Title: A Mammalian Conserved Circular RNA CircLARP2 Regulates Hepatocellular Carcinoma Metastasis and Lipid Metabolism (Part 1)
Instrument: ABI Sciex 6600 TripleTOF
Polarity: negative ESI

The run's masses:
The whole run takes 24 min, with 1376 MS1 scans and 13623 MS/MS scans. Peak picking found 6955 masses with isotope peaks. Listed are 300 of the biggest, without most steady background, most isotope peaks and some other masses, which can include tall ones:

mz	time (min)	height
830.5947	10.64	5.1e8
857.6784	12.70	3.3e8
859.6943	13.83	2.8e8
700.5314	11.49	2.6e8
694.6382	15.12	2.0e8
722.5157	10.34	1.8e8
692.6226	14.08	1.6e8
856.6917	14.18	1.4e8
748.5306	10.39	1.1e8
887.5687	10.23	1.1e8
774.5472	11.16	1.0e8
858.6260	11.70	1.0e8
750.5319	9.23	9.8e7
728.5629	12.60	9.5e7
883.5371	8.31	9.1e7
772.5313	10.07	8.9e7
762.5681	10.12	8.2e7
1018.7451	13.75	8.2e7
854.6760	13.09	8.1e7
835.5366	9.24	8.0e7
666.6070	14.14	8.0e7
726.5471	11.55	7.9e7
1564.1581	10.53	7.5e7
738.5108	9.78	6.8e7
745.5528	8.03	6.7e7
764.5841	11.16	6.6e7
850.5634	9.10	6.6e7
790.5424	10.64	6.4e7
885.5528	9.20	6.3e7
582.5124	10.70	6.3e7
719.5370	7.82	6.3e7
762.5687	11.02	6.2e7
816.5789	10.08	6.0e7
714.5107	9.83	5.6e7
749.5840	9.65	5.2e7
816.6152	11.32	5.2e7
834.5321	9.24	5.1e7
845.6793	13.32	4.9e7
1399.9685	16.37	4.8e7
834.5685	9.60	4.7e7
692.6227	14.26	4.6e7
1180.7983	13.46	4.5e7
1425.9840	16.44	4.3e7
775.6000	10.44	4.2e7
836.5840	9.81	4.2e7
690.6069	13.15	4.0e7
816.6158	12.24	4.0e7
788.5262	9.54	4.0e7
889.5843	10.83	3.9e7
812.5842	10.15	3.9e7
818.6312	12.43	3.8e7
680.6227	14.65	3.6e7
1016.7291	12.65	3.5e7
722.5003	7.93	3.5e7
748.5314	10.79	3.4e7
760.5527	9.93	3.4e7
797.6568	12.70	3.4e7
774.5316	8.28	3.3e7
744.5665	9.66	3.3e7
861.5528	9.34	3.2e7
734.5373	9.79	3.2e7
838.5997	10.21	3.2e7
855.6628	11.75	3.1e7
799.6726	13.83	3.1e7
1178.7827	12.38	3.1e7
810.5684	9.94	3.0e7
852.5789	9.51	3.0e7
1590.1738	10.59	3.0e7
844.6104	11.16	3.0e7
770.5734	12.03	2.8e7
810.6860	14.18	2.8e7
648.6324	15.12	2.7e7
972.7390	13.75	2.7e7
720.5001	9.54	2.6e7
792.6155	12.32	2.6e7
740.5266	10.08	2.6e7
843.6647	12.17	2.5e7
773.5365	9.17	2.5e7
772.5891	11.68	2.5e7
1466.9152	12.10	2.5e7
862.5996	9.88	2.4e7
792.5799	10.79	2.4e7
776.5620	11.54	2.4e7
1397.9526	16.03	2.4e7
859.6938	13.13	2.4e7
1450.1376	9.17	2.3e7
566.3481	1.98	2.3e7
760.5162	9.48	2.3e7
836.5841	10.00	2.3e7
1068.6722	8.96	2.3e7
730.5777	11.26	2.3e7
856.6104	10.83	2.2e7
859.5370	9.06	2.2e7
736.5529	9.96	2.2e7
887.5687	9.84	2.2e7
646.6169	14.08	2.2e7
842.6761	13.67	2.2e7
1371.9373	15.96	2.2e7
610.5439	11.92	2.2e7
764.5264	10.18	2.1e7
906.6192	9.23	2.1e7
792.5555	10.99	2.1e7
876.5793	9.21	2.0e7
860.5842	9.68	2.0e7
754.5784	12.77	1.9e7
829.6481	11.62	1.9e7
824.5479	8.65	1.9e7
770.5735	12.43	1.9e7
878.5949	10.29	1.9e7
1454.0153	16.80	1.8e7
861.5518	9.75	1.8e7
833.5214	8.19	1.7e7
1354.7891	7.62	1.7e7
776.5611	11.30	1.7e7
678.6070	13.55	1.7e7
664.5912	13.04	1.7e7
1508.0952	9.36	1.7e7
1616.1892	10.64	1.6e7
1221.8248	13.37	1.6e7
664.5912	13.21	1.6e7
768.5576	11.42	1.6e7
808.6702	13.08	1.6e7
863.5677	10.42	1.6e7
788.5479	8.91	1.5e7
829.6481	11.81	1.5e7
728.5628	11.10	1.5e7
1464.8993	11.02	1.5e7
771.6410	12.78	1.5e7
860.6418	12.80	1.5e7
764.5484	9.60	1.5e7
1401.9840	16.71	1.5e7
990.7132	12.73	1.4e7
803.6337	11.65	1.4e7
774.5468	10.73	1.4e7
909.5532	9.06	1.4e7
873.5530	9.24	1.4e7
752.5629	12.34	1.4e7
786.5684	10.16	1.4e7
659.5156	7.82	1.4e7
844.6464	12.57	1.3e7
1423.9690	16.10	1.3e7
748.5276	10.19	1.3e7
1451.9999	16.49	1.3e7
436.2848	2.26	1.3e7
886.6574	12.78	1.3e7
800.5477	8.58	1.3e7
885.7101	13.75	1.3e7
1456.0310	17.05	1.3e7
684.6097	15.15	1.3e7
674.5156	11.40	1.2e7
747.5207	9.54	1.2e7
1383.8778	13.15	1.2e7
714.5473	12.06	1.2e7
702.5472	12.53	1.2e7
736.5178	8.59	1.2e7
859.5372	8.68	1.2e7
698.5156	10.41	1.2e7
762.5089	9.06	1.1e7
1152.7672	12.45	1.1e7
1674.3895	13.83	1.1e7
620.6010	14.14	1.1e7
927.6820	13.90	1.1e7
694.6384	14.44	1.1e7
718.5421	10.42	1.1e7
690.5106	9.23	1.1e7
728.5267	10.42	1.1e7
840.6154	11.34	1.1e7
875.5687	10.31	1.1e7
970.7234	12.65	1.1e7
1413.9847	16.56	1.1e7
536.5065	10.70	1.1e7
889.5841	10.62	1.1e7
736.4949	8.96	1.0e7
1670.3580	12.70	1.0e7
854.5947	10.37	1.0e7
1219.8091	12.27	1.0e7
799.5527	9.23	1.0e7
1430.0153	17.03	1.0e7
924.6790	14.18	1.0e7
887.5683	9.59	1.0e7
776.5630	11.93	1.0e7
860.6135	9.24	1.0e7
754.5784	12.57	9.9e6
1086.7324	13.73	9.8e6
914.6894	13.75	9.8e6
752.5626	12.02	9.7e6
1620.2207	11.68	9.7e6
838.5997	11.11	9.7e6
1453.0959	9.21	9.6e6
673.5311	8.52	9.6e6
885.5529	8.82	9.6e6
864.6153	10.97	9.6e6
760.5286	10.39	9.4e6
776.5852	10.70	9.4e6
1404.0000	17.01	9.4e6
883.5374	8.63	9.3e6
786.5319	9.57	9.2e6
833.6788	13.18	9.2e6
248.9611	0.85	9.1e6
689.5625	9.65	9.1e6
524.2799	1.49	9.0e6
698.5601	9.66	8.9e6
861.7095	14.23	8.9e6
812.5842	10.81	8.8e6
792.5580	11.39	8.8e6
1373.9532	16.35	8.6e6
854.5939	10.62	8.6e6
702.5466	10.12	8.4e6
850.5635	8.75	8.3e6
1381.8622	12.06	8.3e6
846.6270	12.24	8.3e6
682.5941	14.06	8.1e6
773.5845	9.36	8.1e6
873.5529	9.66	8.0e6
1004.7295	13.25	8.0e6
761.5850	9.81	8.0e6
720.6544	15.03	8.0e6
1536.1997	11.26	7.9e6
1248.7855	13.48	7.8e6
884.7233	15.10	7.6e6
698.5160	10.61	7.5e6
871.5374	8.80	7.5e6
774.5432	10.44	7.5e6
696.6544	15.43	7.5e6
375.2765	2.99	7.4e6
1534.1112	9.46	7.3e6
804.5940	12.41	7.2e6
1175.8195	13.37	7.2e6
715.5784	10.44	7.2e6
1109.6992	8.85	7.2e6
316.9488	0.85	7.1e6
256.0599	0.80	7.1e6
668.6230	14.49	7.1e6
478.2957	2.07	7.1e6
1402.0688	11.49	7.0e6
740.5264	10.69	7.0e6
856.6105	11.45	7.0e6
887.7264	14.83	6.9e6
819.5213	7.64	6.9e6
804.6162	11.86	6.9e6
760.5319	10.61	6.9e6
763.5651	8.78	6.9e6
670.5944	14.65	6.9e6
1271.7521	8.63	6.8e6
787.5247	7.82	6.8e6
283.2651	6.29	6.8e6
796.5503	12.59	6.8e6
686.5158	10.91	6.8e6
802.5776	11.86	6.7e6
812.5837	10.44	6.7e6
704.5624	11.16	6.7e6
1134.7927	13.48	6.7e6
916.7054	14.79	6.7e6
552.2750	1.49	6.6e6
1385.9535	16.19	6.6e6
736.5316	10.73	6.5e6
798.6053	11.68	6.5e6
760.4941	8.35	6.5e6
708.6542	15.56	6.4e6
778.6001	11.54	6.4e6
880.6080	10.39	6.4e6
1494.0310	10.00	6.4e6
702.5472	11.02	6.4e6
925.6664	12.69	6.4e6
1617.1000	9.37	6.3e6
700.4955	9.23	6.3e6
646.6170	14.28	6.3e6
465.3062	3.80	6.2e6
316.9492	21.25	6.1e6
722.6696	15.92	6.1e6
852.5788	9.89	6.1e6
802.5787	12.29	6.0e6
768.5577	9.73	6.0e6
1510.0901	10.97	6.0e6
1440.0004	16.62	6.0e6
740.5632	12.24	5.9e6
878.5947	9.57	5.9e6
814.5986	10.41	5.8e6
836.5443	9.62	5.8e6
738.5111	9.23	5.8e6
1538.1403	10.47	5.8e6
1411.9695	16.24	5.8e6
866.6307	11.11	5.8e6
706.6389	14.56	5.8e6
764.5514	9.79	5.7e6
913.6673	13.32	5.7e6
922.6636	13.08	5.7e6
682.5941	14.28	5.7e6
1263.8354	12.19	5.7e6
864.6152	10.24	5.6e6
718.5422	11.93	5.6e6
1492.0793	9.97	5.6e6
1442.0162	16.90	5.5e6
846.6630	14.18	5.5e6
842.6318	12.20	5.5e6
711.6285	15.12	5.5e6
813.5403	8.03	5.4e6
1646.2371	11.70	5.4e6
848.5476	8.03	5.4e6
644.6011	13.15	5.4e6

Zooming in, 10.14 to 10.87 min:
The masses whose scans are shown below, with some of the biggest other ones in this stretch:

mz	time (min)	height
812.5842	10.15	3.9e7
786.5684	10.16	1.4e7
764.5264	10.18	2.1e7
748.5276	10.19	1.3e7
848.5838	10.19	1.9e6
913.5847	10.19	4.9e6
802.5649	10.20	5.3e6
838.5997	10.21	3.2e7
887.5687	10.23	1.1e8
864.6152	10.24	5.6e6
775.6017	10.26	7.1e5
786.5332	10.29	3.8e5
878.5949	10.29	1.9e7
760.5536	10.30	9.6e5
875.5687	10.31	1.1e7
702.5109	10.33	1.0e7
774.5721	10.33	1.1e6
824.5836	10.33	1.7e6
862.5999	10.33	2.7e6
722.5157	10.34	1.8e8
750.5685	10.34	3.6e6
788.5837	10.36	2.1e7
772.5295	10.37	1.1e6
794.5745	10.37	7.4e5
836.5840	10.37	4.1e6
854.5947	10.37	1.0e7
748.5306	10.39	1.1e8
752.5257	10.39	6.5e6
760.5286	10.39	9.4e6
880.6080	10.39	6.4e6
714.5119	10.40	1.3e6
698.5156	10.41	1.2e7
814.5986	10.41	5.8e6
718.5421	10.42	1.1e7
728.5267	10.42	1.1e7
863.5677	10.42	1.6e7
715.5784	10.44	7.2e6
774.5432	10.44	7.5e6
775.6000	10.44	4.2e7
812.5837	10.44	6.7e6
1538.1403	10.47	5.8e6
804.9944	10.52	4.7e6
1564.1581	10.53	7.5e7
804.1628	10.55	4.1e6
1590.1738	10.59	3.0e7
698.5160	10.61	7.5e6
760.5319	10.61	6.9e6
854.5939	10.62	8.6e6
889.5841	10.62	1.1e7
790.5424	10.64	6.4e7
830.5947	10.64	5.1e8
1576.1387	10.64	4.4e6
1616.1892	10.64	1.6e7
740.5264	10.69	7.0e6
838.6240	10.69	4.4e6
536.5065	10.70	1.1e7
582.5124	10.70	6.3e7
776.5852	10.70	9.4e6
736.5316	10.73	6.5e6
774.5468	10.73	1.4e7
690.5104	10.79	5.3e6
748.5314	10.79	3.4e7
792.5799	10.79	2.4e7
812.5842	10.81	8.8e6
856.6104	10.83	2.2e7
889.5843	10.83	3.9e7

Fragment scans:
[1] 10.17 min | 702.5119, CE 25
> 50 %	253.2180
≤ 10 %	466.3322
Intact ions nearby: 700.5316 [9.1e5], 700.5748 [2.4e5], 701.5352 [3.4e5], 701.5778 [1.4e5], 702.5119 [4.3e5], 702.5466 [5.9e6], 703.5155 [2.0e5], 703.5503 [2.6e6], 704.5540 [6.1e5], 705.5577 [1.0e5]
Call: C38H73NO8P-; most likely C38H74NO8P as [M-H]-. No structure assigned. The spectrum may be mixed.
Assigned peaks:
466.3322: C23H49NO6P-
253.2180: C16H29O2-

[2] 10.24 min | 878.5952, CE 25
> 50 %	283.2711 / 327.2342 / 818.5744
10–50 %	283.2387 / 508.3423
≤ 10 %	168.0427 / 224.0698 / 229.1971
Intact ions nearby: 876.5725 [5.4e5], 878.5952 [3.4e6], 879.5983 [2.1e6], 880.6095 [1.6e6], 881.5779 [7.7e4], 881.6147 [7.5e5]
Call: A weak lead: PC 40:6, C48H84NO8P, [M+HCOO]-.
Assigned peaks:
818.5744: C47H81NO8P- loss of C2H4O2
508.3423: C25H51NO7P-
327.2342: C22H31O2-
229.1971: C17H25-
168.0427: C4H11NO4P-

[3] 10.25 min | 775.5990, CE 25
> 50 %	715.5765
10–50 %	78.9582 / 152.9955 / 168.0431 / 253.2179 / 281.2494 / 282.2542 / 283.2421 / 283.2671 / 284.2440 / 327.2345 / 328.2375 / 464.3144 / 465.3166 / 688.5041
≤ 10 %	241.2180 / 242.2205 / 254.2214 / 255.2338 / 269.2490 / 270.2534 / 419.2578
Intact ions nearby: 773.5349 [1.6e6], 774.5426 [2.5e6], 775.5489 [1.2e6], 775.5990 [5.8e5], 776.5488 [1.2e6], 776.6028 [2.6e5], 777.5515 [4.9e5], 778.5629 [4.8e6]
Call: Probably SM 36:1;O2, C41H83N2O6P, as [M+HCOO]-. This scan alone may not settle the call. The spectrum may be mixed.
Assigned peaks:
715.5765: C40H80N2O6P- loss of C2H4O2
419.2578: C21H40O6P-
327.2345: C22H31O2-
281.2494: C18H33O2-
269.2490: C17H33O2-
255.2338: C16H31O2-
253.2179: C16H29O2-
241.2180: C15H29O2-
168.0431: C4H11NO4P-

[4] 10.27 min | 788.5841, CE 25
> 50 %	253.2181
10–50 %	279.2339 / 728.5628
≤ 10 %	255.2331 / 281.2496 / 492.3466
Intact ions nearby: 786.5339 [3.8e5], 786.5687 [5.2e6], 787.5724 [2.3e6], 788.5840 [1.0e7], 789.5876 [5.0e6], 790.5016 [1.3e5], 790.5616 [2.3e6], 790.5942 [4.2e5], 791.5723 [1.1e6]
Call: C43H83NO9P-; most likely C42H82NO7P as [M+HCOO]-. No structure assigned. Likely class: Glycerophospholipids.
Assigned peaks:
728.5628: C41H79NO7P- loss of C2H4O2
492.3466: C25H51NO6P-
281.2496: C18H33O2-
279.2339: C18H31O2-
253.2181: C16H29O2-

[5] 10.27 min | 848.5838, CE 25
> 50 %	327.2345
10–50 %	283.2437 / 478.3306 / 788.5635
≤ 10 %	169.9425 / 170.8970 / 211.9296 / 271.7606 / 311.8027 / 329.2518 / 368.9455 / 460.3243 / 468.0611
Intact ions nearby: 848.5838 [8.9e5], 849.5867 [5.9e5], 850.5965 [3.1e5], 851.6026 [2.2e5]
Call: C48H83NO9P-; most likely C47H82NO7P as [M+HCOO]-. No structure assigned.
Assigned peaks:
788.5635: C46H79NO7P- loss of C2H4O2
478.3306: C24H49NO6P-
460.3243: C31H42NO2-
327.2345: C22H31O2-
283.2437: C21H31-

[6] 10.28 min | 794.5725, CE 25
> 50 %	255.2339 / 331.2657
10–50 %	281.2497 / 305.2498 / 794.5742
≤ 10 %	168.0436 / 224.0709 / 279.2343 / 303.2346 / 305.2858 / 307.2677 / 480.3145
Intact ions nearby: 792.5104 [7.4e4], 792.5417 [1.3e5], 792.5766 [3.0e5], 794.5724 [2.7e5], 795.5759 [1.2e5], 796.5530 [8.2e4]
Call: The ion is C45H81NO8P-.
Assigned peaks:
794.5742: C45H81NO8P- (precursor)
331.2657: C22H35O2-
305.2498: C20H33O2-
303.2346: C20H31O2-
281.2497: C18H33O2-
279.2343: C18H31O2-
255.2339: C16H31O2-
224.0709: C7H15NO5P-
168.0436: C4H11NO4P-

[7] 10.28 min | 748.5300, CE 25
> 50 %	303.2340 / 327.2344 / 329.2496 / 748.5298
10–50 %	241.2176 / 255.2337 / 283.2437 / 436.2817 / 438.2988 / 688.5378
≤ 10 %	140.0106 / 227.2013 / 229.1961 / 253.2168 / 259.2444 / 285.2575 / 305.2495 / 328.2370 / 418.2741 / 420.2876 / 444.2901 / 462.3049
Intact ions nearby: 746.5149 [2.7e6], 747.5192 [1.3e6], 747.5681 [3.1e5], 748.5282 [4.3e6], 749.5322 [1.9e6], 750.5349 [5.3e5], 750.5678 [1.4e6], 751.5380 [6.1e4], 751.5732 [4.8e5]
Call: C43H75NO7P-; most likely C43H76NO7P as [M-H]-. No structure assigned. Likely class: Glycerophospholipids.
Assigned peaks:
748.5298: C43H75NO7P- (precursor)
418.2741: C21H41NO5P-
329.2496: C22H33O2-
327.2344: C22H31O2-
303.2340: C20H31O2-
283.2437: C21H31-
259.2444: C19H31-
255.2337: C16H31O2-
241.2176: C15H29O2-
229.1961: C17H25-

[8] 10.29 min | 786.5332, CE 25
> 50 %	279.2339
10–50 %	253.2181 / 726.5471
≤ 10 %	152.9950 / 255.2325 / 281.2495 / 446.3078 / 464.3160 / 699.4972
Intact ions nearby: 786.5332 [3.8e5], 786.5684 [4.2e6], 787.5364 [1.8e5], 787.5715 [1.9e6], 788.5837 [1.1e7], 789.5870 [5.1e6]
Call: The ion is C42H77NO10P-. Likely class: Glycerophospholipids.
Assigned peaks:
464.3160: C23H47NO6P-
281.2495: C18H33O2-
279.2339: C18H31O2-
253.2181: C16H29O2-

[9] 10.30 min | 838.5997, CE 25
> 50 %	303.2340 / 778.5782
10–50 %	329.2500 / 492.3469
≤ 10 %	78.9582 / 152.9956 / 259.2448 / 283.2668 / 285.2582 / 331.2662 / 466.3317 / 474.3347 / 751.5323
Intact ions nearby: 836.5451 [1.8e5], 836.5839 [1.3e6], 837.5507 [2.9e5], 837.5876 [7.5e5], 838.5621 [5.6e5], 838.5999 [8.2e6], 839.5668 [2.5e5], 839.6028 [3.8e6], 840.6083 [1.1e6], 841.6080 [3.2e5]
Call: C47H85NO9P-; most likely C46H84NO7P as [M+HCOO]-. No structure assigned. Likely class: Glycerophospholipids.
Assigned peaks:
778.5782: C45H81NO7P- loss of C2H4O2
492.3469: C25H51NO6P-
329.2500: C22H33O2-
303.2340: C20H31O2-
259.2448: C19H31-
152.9956: C3H6O5P-

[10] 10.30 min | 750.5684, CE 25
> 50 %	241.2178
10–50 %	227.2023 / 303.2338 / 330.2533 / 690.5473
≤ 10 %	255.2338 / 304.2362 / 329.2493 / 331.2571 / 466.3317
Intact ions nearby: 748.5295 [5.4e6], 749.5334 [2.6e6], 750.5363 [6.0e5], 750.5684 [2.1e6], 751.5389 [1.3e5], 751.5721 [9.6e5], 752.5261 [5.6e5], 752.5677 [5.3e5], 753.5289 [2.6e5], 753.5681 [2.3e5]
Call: A weak lead: PC O-31:0, C39H80NO7P, [M+HCOO]-.
Assigned peaks:
690.5473: C38H77NO7P- loss of C2H4O2
466.3317: C23H49NO6P-
329.2493: C22H33O2-
303.2338: C20H31O2-
255.2338: C16H31O2-
241.2178: C15H29O2-
227.2023: C14H27O2-

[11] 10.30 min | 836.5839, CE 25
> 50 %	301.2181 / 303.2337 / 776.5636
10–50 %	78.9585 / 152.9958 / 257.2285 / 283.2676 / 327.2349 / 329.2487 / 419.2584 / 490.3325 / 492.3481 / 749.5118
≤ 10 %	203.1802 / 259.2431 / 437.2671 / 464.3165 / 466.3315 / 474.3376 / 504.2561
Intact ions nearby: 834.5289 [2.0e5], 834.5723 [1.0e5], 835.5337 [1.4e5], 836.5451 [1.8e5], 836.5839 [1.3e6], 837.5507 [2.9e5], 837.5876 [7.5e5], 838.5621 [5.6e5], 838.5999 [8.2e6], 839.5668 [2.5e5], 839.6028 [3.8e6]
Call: Lipid PC O-38:6 (C46H82NO7P, [M+HCOO]-); chains and positions are not fixed.
Assigned peaks:
776.5636: C45H79NO7P- loss of C2H4O2
492.3481: C25H51NO6P-
490.3325: C25H49NO6P-
466.3315: C23H49NO6P-
419.2584: C21H40O6P-
329.2487: C22H33O2-
327.2349: C22H31O2-
303.2337: C20H31O2-
301.2181: C20H29O2-
259.2431: C19H31-
257.2285: C19H29-
152.9958: C3H6O5P-
78.9585: O3P-

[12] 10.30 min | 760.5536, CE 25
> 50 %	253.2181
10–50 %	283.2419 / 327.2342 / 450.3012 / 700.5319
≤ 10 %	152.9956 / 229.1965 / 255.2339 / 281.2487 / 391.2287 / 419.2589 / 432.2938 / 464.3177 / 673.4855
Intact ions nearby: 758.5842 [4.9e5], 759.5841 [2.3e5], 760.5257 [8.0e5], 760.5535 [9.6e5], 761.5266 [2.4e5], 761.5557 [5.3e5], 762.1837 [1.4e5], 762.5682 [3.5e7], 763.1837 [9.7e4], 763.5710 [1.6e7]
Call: Best ion formula, uncertain: C41H79NO9P-. Likely class: Glycerophospholipids.
Assigned peaks:
700.5319: C39H75NO7P- loss of C2H4O2
450.3012: C22H45NO6P-
327.2342: C22H31O2-
281.2487: C18H33O2-
255.2339: C16H31O2-
253.2181: C16H29O2-
229.1965: C17H25-
152.9956: C3H6O5P-

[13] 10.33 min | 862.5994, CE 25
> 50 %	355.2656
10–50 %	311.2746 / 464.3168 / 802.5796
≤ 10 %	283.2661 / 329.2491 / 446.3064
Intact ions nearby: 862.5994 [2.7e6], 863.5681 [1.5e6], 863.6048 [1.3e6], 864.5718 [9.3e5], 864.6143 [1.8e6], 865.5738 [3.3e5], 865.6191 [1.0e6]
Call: C49H85NO9P-; most likely C48H84NO7P as [M+HCOO]-. No structure assigned.
Assigned peaks:
802.5796: C47H81NO7P- loss of C2H4O2
464.3168: C23H47NO6P-
446.3064: C23H45NO5P-
355.2656: C24H35O2-
329.2491: C22H33O2-
311.2746: C23H35-

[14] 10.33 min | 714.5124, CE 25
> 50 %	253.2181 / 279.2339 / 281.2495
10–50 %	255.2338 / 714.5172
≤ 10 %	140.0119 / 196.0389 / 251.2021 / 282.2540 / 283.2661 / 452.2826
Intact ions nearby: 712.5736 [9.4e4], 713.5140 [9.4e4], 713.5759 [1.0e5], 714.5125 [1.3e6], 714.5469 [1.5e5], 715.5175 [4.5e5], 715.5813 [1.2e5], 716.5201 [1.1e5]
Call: phosphatidylethanolamine; PE 34:2; C39H74NO8P; [M-H]-. Sum composition; the individual chains are not resolved.
Assigned peaks:
714.5172: C39H73NO8P- (precursor)
281.2495: C18H33O2-
279.2339: C18H31O2-
255.2338: C16H31O2-
253.2181: C16H29O2-
251.2021: C16H27O2-
140.0119: C2H7NO4P-

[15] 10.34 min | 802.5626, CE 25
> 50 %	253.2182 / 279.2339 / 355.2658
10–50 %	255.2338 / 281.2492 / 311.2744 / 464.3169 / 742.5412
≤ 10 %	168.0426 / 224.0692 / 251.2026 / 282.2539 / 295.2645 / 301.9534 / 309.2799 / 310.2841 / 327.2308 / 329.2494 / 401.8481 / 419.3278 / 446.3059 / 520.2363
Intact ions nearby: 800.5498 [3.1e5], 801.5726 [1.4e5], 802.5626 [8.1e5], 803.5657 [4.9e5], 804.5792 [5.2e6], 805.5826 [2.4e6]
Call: Level 3: PC 34:2 | C42H80NO8P | [M+HCOO]-.
Assigned peaks:
742.5412: C41H77NO8P- loss of C2H4O2
464.3169: C23H47NO6P-
446.3059: C23H45NO5P-
355.2658: C24H35O2-
329.2494: C22H33O2-
295.2645: C19H35O2-
281.2492: C18H33O2-
279.2339: C18H31O2-
255.2338: C16H31O2-
253.2182: C16H29O2-
251.2026: C16H27O2-
224.0692: C7H15NO5P-
168.0426: C4H11NO4P-

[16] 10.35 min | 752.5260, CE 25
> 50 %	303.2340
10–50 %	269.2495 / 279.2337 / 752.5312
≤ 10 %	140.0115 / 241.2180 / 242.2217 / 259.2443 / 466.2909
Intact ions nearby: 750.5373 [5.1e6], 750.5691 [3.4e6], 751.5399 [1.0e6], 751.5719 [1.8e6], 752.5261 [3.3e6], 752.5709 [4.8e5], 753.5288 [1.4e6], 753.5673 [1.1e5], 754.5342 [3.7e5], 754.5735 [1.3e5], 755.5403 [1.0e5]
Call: Fragments are those of a phosphatidylethanolamine. Mass fits PE 17:0_20:4, C42H76NO8P, as [M-H]-. Double-bond positions are not determined.
Assigned peaks:
752.5312: C42H75NO8P- (precursor)
303.2340: C20H31O2-
279.2337: C18H31O2-
269.2495: C17H33O2-
259.2443: C19H31-
241.2180: C15H29O2-

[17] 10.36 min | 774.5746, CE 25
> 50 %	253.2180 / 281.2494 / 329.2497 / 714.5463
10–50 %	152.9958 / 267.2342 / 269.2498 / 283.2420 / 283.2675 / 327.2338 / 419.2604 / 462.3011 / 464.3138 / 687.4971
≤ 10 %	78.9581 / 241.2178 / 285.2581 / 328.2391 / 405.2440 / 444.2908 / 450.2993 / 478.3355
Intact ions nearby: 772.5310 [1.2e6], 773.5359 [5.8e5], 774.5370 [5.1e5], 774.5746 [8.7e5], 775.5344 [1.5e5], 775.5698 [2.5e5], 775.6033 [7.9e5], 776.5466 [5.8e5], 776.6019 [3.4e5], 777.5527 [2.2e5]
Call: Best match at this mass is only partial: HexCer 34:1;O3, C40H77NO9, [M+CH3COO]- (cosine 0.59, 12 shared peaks). Formula: undetermined.

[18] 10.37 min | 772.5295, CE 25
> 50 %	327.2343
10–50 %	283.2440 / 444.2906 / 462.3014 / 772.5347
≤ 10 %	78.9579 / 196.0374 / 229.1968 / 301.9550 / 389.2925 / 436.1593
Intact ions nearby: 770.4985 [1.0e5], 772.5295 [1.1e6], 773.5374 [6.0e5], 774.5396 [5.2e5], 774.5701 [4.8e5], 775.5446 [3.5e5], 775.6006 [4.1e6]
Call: The ion is C45H75NO7P-.
Assigned peaks:
772.5347: C45H75NO7P- (precursor)
462.3014: C23H45NO6P-
444.2906: C23H43NO5P-
327.2343: C22H31O2-
283.2440: C21H31-
229.1968: C17H25-

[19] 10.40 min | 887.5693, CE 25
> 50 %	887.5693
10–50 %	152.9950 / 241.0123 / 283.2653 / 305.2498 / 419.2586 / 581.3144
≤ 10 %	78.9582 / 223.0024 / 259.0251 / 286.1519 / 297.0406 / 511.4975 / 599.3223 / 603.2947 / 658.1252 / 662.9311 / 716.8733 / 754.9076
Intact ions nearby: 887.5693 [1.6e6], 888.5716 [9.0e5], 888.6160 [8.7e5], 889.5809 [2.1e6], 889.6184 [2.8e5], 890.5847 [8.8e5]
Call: Level 3: PI 18:0_20:3 | C47H85O13P | [M-H]-. Double-bond positions are not determined.
Assigned peaks:
887.5693: C47H84O13P- (precursor)
603.2947: C29H48O11P-
599.3223: C27H52O12P-
419.2586: C21H40O6P-
305.2498: C20H33O2-
297.0406: C16H9O6-
283.2653: C18H35O2-
259.0251: C13H7O6-
241.0123: C6H10O8P-
223.0024: C6H8O7P-

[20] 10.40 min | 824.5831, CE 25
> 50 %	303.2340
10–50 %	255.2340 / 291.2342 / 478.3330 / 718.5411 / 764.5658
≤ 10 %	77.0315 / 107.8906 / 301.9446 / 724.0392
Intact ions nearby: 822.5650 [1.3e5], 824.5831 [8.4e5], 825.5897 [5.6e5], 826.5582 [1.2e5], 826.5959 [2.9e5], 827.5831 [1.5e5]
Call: Comes out with scan 4, and the two masses fit one molecule, C42H82NO7P, as [M+HCOO]- there and [M-H+CH3COONa]- here. Going by this scan only: C46H83NO9P-; most likely C45H82NO7P as [M+HCOO]-. No structure assigned. Likely class: Glycerophospholipids.
Assigned peaks:
718.5411: C39H77NO8P-
478.3330: C24H49NO6P-
303.2340: C20H31O2-
291.2342: C19H31O2-
255.2340: C16H31O2-

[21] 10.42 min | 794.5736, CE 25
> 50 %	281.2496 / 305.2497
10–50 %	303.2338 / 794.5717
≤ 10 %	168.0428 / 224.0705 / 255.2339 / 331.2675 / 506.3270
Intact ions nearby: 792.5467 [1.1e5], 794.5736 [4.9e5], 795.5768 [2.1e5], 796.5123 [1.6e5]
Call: C45H81NO8P-; most likely C45H82NO8P as [M-H]-. No structure assigned.
Structure candidates for C45H82NO8P [M-H]-, most likely first:
PE-NMe2(20:3(5Z,8Z,11Z)/18:1(11Z)), CCCCCCC=CCCCCCCCCCC(=O)OC(COC(=O)CCCC=CCC=CCC=CCCCCCCCC)COP(=O)(O)OCCN(C)C, p=20%
PE-NMe2(18:1(11Z)/20:3(8Z,11Z,14Z)), CCCCCC=CCC=CCC=CCCCCCCC(=O)OC(COC(=O)CCCCCCCCCC=CCCCCCC)COP(=O)(O)OCCN(C)C, p=16%
other, p=64%
Assigned peaks:
794.5717: C45H81NO8P- (precursor)
506.3270: C25H49NO7P-
305.2497: C20H33O2-
303.2338: C20H31O2-
281.2496: C18H33O2-
255.2339: C16H31O2-
168.0428: C4H11NO4P-

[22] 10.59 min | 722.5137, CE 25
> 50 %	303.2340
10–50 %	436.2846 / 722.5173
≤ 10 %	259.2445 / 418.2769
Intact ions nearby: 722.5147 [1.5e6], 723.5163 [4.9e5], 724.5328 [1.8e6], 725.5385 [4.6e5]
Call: C41H73NO7P-; most likely C41H74NO7P as [M-H]-. No structure assigned.
Assigned peaks:
722.5173: C41H73NO7P- (precursor)
436.2846: C21H43NO6P-
303.2340: C20H31O2-
259.2445: C19H31-

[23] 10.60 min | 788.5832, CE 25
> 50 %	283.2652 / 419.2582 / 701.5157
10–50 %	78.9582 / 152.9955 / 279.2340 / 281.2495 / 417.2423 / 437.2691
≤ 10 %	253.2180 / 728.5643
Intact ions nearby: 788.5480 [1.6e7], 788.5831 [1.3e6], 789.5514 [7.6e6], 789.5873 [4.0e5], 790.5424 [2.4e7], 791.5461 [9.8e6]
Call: C43H83NO9P-; most likely C43H84NO9P as [M-H]-. No structure assigned. The spectrum may be mixed.
Assigned peaks:
728.5643: C41H79NO7P- loss of C2H4O2
701.5157: C39H74O8P- loss of C4H9NO
437.2691: C21H42O7P-
419.2582: C21H40O6P-
417.2423: C21H38O6P-
283.2652: C18H35O2-
281.2495: C18H33O2-
279.2340: C18H31O2-
253.2180: C16H29O2-
152.9955: C3H6O5P-

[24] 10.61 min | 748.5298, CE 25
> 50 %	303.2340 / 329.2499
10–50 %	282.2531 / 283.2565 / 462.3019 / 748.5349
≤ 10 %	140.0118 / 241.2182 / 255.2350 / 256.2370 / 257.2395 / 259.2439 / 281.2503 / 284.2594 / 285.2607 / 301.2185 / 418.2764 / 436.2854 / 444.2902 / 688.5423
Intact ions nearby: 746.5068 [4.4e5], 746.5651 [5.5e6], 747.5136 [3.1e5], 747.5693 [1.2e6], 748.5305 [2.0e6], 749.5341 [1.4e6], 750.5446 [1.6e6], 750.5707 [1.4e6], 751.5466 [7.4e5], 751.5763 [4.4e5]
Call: The ion is C43H75NO7P-. Likely class: Glycerophospholipids.
Assigned peaks:
748.5349: C43H75NO7P- (precursor)
444.2902: C23H43NO5P-
436.2854: C21H43NO6P-
329.2499: C22H33O2-
303.2340: C20H31O2-
301.2185: C20H29O2-
285.2607: C21H33-
281.2503: C18H33O2-
259.2439: C19H31-
241.2182: C15H29O2-
140.0118: C2H7NO4P-

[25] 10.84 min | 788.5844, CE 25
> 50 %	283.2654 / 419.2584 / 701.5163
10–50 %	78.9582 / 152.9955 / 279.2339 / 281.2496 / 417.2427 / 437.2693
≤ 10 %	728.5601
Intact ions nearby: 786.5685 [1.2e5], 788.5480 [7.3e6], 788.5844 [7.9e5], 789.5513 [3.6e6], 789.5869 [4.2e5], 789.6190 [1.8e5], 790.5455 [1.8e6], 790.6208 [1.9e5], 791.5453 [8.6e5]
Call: Best ion formula, uncertain: C43H83NO9P-. Likely class: Glycerophospholipids. The spectrum may be mixed.
Assigned peaks:
728.5601: C41H79NO7P- loss of C2H4O2
701.5163: C39H74O8P- loss of C4H9NO
437.2693: C21H42O7P-
419.2584: C21H40O6P-
417.2427: C21H38O6P-
283.2654: C18H35O2-
281.2496: C18H33O2-
279.2339: C18H31O2-
152.9955: C3H6O5P-

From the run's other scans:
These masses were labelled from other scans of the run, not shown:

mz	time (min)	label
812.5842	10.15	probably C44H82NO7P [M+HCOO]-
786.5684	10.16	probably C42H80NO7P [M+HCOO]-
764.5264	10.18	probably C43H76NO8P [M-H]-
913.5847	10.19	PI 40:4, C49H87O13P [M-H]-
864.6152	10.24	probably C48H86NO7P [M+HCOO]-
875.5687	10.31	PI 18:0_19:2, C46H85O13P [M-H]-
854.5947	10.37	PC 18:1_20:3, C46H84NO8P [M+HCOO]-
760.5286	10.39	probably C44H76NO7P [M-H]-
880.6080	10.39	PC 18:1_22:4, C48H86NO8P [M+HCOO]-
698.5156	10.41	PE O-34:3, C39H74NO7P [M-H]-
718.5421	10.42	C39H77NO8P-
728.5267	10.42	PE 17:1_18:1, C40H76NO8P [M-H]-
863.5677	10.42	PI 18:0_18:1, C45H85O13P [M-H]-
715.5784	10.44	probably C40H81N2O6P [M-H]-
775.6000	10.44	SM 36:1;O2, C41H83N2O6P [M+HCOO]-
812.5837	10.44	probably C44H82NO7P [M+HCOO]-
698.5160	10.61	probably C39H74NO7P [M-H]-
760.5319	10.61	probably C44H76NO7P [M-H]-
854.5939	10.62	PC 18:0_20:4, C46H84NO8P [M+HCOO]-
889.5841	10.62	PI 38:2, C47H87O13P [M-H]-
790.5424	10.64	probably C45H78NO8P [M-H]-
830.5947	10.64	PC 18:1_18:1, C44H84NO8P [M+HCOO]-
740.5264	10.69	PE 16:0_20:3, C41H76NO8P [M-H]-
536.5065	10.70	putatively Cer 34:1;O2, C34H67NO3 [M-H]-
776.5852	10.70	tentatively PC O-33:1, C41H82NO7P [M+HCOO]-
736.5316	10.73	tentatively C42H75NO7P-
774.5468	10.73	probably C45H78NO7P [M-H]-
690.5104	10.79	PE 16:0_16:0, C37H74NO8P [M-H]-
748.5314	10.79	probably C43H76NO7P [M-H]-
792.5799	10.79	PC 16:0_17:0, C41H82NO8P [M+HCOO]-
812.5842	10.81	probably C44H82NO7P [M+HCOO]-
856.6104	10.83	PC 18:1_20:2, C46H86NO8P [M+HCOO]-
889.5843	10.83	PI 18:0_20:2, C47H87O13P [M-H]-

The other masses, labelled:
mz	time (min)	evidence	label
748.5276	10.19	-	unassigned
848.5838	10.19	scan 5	probably C47H82NO7P [M+HCOO]-
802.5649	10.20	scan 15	PC 34:2, C42H80NO8P [M+HCOO]-
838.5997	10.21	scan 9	probably C46H84NO7P [M+HCOO]-
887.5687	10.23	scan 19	PI 18:0_20:3, C47H85O13P [M-H]-
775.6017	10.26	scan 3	likely SM 36:1;O2, C41H83N2O6P [M+HCOO]- (the spectrum may be mixed)
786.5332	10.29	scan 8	C42H77NO10P-
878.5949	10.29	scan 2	tentatively PC 40:6, C48H84NO8P [M+HCOO]-
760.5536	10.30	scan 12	tentatively C41H79NO9P-
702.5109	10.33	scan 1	probably C38H74NO8P [M-H]- (the spectrum may be mixed)
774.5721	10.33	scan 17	unassigned
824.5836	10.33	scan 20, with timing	probably C45H82NO7P [M+HCOO]-, though it may just be [M-H+CH3COONa]- of the molecule that gives 788.5837 (C42H82NO7P)
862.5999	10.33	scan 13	probably C48H84NO7P [M+HCOO]-
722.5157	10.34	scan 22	probably C41H74NO7P [M-H]-
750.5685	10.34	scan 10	tentatively PC O-31:0, C39H80NO7P [M+HCOO]-
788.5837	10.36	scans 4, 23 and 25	probably C42H82NO7P [M+HCOO]-
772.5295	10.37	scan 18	C45H75NO7P-
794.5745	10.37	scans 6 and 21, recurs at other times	probably C45H82NO8P [M-H]- (perhaps background, or a peak's tail)
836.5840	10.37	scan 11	PC O-38:6, C46H82NO7P [M+HCOO]-
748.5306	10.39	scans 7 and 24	probably C43H76NO7P [M-H]-
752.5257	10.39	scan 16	PE 17:0_20:4, C42H76NO8P [M-H]-
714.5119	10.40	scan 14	PE 34:2, C39H74NO8P [M-H]-
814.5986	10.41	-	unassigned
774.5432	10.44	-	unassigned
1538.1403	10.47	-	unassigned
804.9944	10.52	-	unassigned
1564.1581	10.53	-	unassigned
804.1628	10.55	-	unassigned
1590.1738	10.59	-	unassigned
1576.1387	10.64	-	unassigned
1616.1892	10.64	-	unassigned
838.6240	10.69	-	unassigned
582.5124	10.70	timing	probably [M+HCOO]- of the molecule that gives 536.5065 (putatively Cer 34:1;O2)

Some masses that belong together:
- At 10.70 min, 2 masses probably come from one molecule, putatively Cer 34:1;O2 (C34H67NO3): 536.5065 [M-H]- and 582.5124 [M+HCOO]-.